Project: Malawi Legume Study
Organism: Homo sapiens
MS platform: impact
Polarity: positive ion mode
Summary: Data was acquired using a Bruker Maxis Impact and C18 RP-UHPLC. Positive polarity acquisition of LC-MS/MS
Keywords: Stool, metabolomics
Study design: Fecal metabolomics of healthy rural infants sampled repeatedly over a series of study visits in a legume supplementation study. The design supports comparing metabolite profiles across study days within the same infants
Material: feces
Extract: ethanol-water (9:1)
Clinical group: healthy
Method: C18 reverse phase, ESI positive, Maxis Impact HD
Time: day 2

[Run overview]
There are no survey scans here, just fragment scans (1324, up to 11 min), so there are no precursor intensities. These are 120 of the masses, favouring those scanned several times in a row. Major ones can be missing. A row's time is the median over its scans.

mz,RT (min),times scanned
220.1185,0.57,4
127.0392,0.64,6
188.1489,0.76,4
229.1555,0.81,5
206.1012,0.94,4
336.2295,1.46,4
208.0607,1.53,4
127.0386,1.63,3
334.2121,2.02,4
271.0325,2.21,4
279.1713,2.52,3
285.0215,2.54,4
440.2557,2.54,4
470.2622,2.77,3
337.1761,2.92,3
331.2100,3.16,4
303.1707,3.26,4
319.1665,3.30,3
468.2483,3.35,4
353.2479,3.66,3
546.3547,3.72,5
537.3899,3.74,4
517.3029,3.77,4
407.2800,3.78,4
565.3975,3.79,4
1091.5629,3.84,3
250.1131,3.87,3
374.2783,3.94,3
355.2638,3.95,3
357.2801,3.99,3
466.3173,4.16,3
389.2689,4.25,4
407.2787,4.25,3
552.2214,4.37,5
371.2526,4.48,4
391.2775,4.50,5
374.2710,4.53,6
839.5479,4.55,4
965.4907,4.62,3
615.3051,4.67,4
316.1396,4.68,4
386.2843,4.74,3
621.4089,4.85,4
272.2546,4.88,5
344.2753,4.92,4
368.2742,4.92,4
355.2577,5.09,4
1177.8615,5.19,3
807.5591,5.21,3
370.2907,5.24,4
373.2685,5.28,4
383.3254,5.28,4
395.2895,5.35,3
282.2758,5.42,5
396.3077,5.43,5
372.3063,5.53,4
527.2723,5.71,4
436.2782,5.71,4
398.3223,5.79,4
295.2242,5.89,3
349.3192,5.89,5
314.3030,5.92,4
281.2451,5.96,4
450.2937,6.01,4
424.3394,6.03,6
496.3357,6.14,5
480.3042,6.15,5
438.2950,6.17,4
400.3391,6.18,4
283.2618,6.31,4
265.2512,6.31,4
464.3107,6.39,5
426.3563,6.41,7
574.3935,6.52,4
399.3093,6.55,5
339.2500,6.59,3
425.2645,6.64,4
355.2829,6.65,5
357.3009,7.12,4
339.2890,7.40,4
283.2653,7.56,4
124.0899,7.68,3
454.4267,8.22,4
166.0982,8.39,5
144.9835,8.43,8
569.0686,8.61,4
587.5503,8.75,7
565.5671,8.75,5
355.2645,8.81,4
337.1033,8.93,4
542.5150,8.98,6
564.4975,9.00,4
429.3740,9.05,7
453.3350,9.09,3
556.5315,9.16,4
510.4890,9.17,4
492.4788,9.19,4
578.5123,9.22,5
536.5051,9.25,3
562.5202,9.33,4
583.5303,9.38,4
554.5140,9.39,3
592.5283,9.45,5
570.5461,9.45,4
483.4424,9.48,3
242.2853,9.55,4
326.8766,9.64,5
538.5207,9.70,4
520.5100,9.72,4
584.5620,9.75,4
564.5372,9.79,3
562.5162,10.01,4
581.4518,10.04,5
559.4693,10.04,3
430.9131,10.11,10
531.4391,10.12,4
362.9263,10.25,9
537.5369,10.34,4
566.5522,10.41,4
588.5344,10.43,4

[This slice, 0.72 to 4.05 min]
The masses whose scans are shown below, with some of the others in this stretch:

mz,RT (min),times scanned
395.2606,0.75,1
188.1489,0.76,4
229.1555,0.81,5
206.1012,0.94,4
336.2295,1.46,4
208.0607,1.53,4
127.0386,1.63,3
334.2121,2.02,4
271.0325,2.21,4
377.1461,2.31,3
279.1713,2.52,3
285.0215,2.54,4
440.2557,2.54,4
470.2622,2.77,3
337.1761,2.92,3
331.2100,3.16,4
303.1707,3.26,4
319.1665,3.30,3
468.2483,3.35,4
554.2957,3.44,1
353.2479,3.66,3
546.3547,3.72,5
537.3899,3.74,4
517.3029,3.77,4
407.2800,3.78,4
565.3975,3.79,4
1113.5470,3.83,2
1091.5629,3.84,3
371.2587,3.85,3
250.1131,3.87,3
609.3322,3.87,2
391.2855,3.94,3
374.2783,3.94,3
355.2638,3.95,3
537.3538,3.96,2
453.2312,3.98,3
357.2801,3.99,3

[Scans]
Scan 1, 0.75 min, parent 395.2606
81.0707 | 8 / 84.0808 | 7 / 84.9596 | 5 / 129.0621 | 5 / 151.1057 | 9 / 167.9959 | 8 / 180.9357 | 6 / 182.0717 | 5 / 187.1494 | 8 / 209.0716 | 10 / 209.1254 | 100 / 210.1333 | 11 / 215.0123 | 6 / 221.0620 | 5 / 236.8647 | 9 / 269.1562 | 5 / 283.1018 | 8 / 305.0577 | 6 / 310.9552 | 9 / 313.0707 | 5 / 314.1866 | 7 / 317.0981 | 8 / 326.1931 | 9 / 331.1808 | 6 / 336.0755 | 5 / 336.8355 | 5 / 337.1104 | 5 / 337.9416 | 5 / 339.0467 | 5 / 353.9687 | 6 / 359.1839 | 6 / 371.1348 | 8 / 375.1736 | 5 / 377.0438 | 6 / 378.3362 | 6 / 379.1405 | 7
Fragments with one fitting formula: 84.0808 C5H10N+, 81.0707 C6H9+.

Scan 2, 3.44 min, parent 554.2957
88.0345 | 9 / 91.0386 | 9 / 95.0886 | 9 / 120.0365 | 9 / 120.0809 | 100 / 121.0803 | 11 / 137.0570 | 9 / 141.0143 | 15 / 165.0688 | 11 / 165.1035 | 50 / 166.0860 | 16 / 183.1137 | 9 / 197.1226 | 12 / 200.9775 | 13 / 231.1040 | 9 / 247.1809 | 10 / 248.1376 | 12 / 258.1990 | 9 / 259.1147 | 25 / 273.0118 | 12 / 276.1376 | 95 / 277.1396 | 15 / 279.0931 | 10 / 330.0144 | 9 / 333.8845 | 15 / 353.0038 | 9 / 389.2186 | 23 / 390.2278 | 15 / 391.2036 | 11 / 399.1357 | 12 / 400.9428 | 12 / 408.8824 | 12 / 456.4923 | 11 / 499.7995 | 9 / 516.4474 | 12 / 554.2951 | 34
Best ion formula, uncertain: C29H40N5O6+. This spectrum alone may not be enough to confirm it.
Peak formulas, by exact mass: 554.2951 precursor | 391.2036 C24H27N2O3+ (C5H13N3O3 lost) | 389.2186 C20H29N4O4+ (C9H11NO2 lost) | 279.0931 C20H11N2+ | 276.1376 C19H18NO+ | 247.1809 C15H23N2O+ | 183.1137 C9H15N2O2+ | 166.0860 C9H12NO2+ | 165.1035 C9H13N2O+ | 165.0688 C13H9+ | 137.0570 C3H9N2O4+ | 120.0809 C8H10N+ | 91.0386 C3H7O3+
Possible structures for C29H39N5O6 [M+H]+ (probability): CC(C)CC(NC(=O)C(CCC(N)=O)NC(=O)C(N)Cc1ccccc1)C(=O)NC(Cc1ccccc1)C(=O)O (in silico) (0.08) | CCC(C)C(NC(=O)C(CCC(N)=O)NC(=O)C(N)Cc1ccccc1)C(=O)NC(Cc1ccccc1)C(=O)O (in silico) (0.03) | not listed (0.89)

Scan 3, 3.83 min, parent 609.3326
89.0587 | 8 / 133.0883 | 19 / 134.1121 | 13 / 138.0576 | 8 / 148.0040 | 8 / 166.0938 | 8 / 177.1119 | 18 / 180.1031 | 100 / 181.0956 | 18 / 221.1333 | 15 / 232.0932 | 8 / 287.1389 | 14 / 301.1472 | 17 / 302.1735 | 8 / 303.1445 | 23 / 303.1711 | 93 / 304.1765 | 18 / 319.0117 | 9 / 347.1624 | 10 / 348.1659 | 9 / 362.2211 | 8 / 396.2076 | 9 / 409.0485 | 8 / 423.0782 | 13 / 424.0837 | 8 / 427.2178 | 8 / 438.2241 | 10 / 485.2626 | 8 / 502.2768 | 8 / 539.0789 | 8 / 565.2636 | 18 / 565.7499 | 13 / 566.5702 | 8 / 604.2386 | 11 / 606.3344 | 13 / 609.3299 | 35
Best ion formula, uncertain: C33H45N4O7+. This scan alone may not settle the call.
Peak formulas, by exact mass: 609.3299 precursor | 565.2636 C30H37N4O7+ (C3H8 lost) | 502.2768 C28H40NO7+ (C5H5N3 lost) | 485.2626 C27H37N2O6+ (C6H8N2O lost) | 438.2241 C21H32N3O7+ (C12H13N lost) | 427.2178 C19H31N4O7+ (C14H14 lost) | 362.2211 C23H28N3O+ | 303.1711 C17H23N2O3+ | 287.1389 C16H19N2O3+ | 232.0932 C8H14N3O5+ | 221.1333 C17H17+ | 180.1031 C10H14NO2+
Possible structures for C33H44N4O7 [M+H]+ (probability): CCC1=C(C)C(Cc2[nH]c(Cc3[nH]c(CC4NC(=O)C(C)=C4CCO)c(C)c3CCC(=O)O)c(CCC(=O)O)c2C)NC1=O (0.12) | not listed (0.88)

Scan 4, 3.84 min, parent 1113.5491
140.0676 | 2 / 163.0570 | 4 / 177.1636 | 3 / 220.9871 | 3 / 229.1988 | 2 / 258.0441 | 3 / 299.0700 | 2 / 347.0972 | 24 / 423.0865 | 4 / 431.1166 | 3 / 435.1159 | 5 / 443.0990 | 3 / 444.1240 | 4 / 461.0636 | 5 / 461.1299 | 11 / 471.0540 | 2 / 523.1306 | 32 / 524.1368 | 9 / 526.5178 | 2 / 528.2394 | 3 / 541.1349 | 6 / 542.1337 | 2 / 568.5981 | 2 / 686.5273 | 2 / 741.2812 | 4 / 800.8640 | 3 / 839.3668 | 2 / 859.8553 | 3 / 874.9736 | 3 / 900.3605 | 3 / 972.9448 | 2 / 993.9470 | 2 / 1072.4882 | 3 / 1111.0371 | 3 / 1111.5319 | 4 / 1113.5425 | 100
Ion C53H86NaO23+, likely [M+Na]+ of C53H86O23; structure open.
Peak formulas, by exact mass: 1113.5425 precursor | 177.1636 C13H21+
Possible structures for C53H86O23 [M+Na]+ (probability): CC1(C)CCC2(C(=O)OC3OC(COC4OC(CO)C(O)C(O)C4O)C(O)C(O)C3O)CCC3(C)C(=CCC4C5(C)CCC(OC6OCC(O)C(O)C6OC6OC(CO)C(O)C(O)C6O)C(C)(CO)C5CCC43C)C2C1 (0.14) | CC1(C)CCC2(C(=O)OC3OC(COC4OC(CO)C(O)C(O)C4O)C(O)C(O)C3O)CCC3(C)C(=CCC4C5(C)CCC(OC6OC(CO)C(O)C(O)C6OC6OCC(O)C(O)C6O)C(C)(CO)C5CCC43C)C2C1 (0.11) | CC1OC(OC2C(OC3CCC4(C)C(CCC5(C)C4CC=C4C6CC(C)(C)CCC6(C(=O)OC6OC(COC7OC(CO)C(O)C(O)C7O)C(O)C(O)C6O)C(O)CC45C)C3(C)CO)OCC(O)C2O)C(O)C(O)C1O (0.11) | CC1(C)CCC2(C(=O)OC3OC(COC4OC(CO)C(O)C(O)C4O)C(O)C(O)C3O)CCC3(C)C(=CCC4C5(C)CCC(OC6OC(CO)C(O)C(OC7OCC(O)C(O)C7O)C6O)C(C)(CO)C5CCC43C)C2C1 (0.07) | CC1(C)CCC2(C(=O)OC3OC(COC4OC(CO)C(O)C(O)C4O)C(O)C(O)C3O)CCC3(C)C(=CCC4C5(C)CCC(OC6OCC(O)C(OC7OC(CO)C(O)C(O)C7O)C6O)C(C)(CO)C5CCC43C)C2C1 (0.04) | not listed (0.53)

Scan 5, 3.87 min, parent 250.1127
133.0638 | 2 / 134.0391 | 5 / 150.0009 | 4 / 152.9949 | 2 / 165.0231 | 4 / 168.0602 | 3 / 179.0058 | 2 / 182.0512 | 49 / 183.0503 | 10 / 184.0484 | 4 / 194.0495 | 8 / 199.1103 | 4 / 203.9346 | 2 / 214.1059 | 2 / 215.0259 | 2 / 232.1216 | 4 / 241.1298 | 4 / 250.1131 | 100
Best ion formula, uncertain: C11H16N5S+. This scan alone may not settle the call.

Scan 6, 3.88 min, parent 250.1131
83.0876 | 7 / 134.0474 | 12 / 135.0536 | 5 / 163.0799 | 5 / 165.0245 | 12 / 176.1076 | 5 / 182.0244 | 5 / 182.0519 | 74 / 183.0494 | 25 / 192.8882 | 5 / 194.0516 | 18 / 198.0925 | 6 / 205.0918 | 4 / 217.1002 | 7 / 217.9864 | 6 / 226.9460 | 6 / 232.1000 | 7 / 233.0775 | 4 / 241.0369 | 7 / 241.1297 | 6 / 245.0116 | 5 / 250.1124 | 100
Ion formula C11H16N5S+; adduct and structure open. This scan alone may not settle the call.

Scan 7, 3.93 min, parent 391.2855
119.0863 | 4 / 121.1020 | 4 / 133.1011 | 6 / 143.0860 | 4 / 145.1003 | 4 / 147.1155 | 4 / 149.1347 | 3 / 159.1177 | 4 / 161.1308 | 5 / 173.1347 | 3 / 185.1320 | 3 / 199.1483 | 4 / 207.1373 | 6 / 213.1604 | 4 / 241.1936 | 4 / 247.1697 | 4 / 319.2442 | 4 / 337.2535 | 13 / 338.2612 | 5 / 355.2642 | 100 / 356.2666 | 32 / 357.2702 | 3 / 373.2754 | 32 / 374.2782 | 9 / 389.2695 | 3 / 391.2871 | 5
[M+H-H2O]+ of C24H40O5; probably cholic acid, CC(CCC(=O)O)C1CCC2C3C(O)CC4CC(O)CCC4(C)C3CC(O)C12C or a near isomer.
Peak formulas, by exact mass: 391.2871 precursor | 373.2754 C24H37O3+ (H2O lost) | 355.2642 C24H35O2+ (2 H2O lost) | 337.2535 C24H33O+ (3 H2O lost) | 247.1697 C16H23O2+ (C8H16O2 lost) | 207.1373 C13H19O2+ (C11H20O2 lost) | 159.1177 C12H15+ | 145.1003 C11H13+ | 133.1011 C10H13+ | 121.1020 C9H13+ | 119.0863 C9H11+
Possible structures (probability): cholic acid, CC(CCC(=O)O)C1CCC2C3C(O)CC4CC(O)CCC4(C)C3CC(O)C12C as [M+H-H2O]+ (0.36) | CC(CCC(=O)O)C1CCC2C3CCC4CC(O)CCC4(C)C34OC4CC12C as [M+H]+ (0.04) | 3beta-Hydroxy-11-oxo-5beta-cholan-24-oic Acid, CC(CCC(=O)O)C1CCC2C3CCC4CC(O)CCC4(C)C3C(=O)CC12C as [M+H]+ (0.04) | CC(CCC(=O)O)C1CCC2C3C(O)CC4CC(O)CCC4(C)C3C(O)CC12C as [M+H-H2O]+ (0.04) | 3alpha,12alpha,15alpha-Trihydroxy-5beta-cholan-24-oic Acid, CC(CCC(=O)O)C1CC(O)C2C3CCC4CC(O)CCC4(C)C3CC(O)C12C as [M+H-H2O]+ (0.04) | not listed (0.48)

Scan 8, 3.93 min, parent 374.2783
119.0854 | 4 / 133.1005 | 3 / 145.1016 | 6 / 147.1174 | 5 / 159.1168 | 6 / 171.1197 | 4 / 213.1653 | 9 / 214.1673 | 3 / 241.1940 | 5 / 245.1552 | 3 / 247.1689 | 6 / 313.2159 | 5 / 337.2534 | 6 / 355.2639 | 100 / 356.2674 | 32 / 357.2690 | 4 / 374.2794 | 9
Candidate ion formulas, none certain: C22H36N3O2+ 0.73. If right, neutral C22H35N3O2, [M+H]+. Assuming C22H36N3O2+: fragments: 313.2159 C21H29O2+, 247.1689 C16H23O2+, 241.1940 C18H25+, 213.1653 C16H21+, 159.1168 C12H15+, 147.1174 C11H15+, 145.1016 C11H13+, 119.0854 C9H11+.

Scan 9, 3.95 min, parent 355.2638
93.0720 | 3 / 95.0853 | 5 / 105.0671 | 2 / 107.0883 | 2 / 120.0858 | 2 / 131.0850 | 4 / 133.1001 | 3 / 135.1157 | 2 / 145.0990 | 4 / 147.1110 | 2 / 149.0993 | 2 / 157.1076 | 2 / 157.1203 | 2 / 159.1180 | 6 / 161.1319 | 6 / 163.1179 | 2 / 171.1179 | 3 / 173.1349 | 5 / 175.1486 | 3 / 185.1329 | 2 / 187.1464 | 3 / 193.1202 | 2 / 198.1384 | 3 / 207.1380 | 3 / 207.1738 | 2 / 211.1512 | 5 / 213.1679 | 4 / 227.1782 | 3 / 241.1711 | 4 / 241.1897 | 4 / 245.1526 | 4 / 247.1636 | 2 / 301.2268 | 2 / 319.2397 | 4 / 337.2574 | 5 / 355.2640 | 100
Ion formula C24H35O2+; adduct and structure open. Possibly formed in the source.

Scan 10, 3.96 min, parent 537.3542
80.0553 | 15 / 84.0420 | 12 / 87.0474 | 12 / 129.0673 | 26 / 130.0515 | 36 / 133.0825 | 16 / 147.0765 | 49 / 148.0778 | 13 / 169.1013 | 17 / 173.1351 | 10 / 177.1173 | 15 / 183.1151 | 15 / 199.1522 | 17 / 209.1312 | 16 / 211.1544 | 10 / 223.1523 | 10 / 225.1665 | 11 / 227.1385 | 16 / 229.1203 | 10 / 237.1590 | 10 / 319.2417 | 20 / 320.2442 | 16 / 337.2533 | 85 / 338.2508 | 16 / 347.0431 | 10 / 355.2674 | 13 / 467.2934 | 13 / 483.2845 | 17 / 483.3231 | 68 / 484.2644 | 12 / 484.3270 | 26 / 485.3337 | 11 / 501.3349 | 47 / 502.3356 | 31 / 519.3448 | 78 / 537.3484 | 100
Neutral losses: H2O to 519.3448, 2 H2O to 501.3349, 3 H2O to 483.3231. Fragments with one fitting formula: 169.1013 C13H13+. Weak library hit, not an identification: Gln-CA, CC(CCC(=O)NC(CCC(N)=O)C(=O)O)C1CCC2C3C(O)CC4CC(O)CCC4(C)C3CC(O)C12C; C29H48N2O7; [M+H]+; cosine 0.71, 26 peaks.

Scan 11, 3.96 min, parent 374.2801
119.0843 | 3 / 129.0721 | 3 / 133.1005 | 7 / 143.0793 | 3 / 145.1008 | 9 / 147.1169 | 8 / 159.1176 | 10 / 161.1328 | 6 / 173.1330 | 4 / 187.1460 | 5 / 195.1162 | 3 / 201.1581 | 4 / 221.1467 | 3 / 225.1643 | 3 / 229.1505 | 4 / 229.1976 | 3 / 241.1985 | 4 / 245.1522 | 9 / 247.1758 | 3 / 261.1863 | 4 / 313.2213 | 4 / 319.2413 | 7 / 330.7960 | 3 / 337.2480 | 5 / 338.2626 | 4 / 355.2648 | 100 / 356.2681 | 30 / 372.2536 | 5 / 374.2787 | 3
Candidate ion formulas, none certain: C22H36N3O2+ 0.85. If right, neutral C22H35N3O2, [M+H]+. Assuming C22H36N3O2+: assigned product ions: 173.1330 C13H17+, 161.1328 C12H17+, 159.1176 C12H15+, 147.1169 C11H15+, 145.1008 C11H13+, 133.1005 C10H13+.

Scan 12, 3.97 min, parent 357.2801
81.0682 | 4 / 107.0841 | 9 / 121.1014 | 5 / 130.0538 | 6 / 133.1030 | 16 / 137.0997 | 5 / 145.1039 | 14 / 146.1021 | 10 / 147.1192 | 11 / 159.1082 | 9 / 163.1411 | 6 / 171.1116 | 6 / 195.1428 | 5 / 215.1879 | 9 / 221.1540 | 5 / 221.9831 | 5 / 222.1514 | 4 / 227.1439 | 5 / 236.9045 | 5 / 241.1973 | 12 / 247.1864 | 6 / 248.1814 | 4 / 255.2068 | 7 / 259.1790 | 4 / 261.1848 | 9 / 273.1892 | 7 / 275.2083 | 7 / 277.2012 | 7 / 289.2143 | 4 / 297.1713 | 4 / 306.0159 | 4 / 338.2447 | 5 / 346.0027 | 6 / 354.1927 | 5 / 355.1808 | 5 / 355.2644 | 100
Best ion formula, uncertain: C24H37O2+.

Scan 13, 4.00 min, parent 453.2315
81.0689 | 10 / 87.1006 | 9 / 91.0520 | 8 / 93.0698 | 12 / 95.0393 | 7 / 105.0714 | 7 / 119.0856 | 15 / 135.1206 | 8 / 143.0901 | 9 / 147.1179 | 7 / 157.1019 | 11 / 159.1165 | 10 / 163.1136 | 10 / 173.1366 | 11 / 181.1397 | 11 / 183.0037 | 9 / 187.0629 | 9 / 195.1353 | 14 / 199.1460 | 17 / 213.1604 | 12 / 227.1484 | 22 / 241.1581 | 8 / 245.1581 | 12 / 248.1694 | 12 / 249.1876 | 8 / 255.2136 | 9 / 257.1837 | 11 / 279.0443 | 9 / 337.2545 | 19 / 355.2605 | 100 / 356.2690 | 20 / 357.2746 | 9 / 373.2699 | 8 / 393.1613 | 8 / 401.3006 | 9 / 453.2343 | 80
Best ion formula, uncertain: C24H37O6S+.
Peak formulas, by exact mass: 453.2343 precursor | 355.2605 C24H35O2+ (H2O4S lost) | 337.2545 C21H37OS+ (C3O5 lost) | 255.2136 C16H31S+ (C8H6O6 lost) | 249.1876 C13H29O2S+ | 245.1581 C13H25O2S+ | 241.1581 C17H21O+ | 227.1484 C13H23OS+ | 173.1366 C10H21S+ | 159.1165 C12H15+ | 157.1019 C12H13+ | 147.1179 C11H15+ | 143.0901 C8H15S+ | 119.0856 C9H11+ | 93.0698 C7H9+ | 81.0689 C6H9+

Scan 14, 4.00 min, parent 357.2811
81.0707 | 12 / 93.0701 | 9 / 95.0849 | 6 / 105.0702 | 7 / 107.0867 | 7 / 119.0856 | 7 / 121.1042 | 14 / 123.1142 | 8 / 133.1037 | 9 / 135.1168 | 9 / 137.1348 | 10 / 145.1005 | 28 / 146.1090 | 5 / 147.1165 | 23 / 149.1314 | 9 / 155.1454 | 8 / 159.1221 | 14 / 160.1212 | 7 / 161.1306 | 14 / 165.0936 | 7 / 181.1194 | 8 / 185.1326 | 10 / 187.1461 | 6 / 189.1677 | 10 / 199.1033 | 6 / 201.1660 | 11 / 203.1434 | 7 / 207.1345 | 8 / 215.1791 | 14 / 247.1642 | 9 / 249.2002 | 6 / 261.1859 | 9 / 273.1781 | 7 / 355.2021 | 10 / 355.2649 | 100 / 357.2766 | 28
Best ion formula, uncertain: C24H37O2+.

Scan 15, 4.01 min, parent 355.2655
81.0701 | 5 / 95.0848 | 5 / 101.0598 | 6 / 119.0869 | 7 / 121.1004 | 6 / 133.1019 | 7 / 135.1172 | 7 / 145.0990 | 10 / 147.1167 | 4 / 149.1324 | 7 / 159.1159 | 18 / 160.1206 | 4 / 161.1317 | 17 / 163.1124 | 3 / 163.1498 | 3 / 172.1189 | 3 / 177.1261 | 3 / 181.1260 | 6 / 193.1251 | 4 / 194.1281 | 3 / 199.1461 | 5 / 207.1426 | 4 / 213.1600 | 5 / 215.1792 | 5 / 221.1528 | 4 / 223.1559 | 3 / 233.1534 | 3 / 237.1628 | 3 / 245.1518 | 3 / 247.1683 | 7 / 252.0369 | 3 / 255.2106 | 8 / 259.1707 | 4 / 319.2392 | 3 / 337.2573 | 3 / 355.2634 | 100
Best ion formula, uncertain: C24H35O2+.
Peak formulas, by exact mass: 355.2634 precursor | 259.1707 C17H23O2+ (C7H12 lost) | 255.2106 C19H27+ (C5H8O2 lost) | 247.1683 C16H23O2+ (C8H12 lost) | 245.1518 C16H21O2+ (C8H14 lost) | 237.1628 C18H21+ (C6H14O2 lost) | 233.1534 C15H21O2+ (C9H14 lost) | 221.1528 C14H21O2+ (C10H14 lost) | 215.1792 C16H23+ (C8H12O2 lost) | 177.1261 C12H17O+ (C12H18O lost) | 163.1124 C11H15O+ (C13H20O lost) | 161.1317 C12H17+ (C12H18O2 lost) | 159.1159 C12H15+ (C12H20O2 lost) | 149.1324 C11H17+ | 147.1167 C11H15+ | 135.1172 C10H15+ | 133.1019 C10H13+ | 121.1004 C9H13+ | 119.0869 C9H11+ | 101.0598 C5H9O2+ | 95.0848 C7H11+ | 81.0701 C6H9+

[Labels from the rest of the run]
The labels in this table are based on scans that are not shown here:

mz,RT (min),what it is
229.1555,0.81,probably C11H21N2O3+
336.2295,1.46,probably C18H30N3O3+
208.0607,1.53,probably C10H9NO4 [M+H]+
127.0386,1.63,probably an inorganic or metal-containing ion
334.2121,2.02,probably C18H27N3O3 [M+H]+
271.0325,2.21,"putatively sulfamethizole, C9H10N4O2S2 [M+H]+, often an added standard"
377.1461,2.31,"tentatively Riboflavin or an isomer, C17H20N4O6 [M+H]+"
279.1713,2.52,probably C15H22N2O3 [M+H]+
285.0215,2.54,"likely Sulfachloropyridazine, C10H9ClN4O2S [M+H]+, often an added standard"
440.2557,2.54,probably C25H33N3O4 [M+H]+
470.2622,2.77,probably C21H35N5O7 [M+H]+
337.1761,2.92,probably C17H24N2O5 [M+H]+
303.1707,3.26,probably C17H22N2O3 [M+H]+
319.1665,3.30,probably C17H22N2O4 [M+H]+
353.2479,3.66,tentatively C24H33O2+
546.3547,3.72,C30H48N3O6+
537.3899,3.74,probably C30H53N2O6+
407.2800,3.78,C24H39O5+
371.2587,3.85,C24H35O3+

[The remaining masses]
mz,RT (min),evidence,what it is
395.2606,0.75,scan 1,not assigned
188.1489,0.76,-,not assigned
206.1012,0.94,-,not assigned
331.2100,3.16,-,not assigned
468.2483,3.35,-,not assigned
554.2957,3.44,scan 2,tentatively C29H40N5O6+
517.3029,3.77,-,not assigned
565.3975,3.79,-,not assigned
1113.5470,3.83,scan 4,probably C53H86O23 [M+Na]+
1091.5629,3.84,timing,probably [M+H]+ of the molecule that gives 1113.5470 (C53H86O23)
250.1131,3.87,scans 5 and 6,tentatively C11H16N5S+
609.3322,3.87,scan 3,tentatively C33H45N4O7+
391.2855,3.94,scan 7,"likely cholic acid or an isomer, C24H40O5 [M+H-H2O]+"
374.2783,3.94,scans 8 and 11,not assigned
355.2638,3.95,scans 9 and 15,probably C24H35O2+
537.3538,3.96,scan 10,not assigned
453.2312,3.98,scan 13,tentatively C24H37O6S+
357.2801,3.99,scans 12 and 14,tentatively C24H37O2+

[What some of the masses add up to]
- At 3.83 min, 2 masses probably come from one molecule, C53H86O23: 1113.5470 [M+Na]+ and 1091.5629 [M+H]+.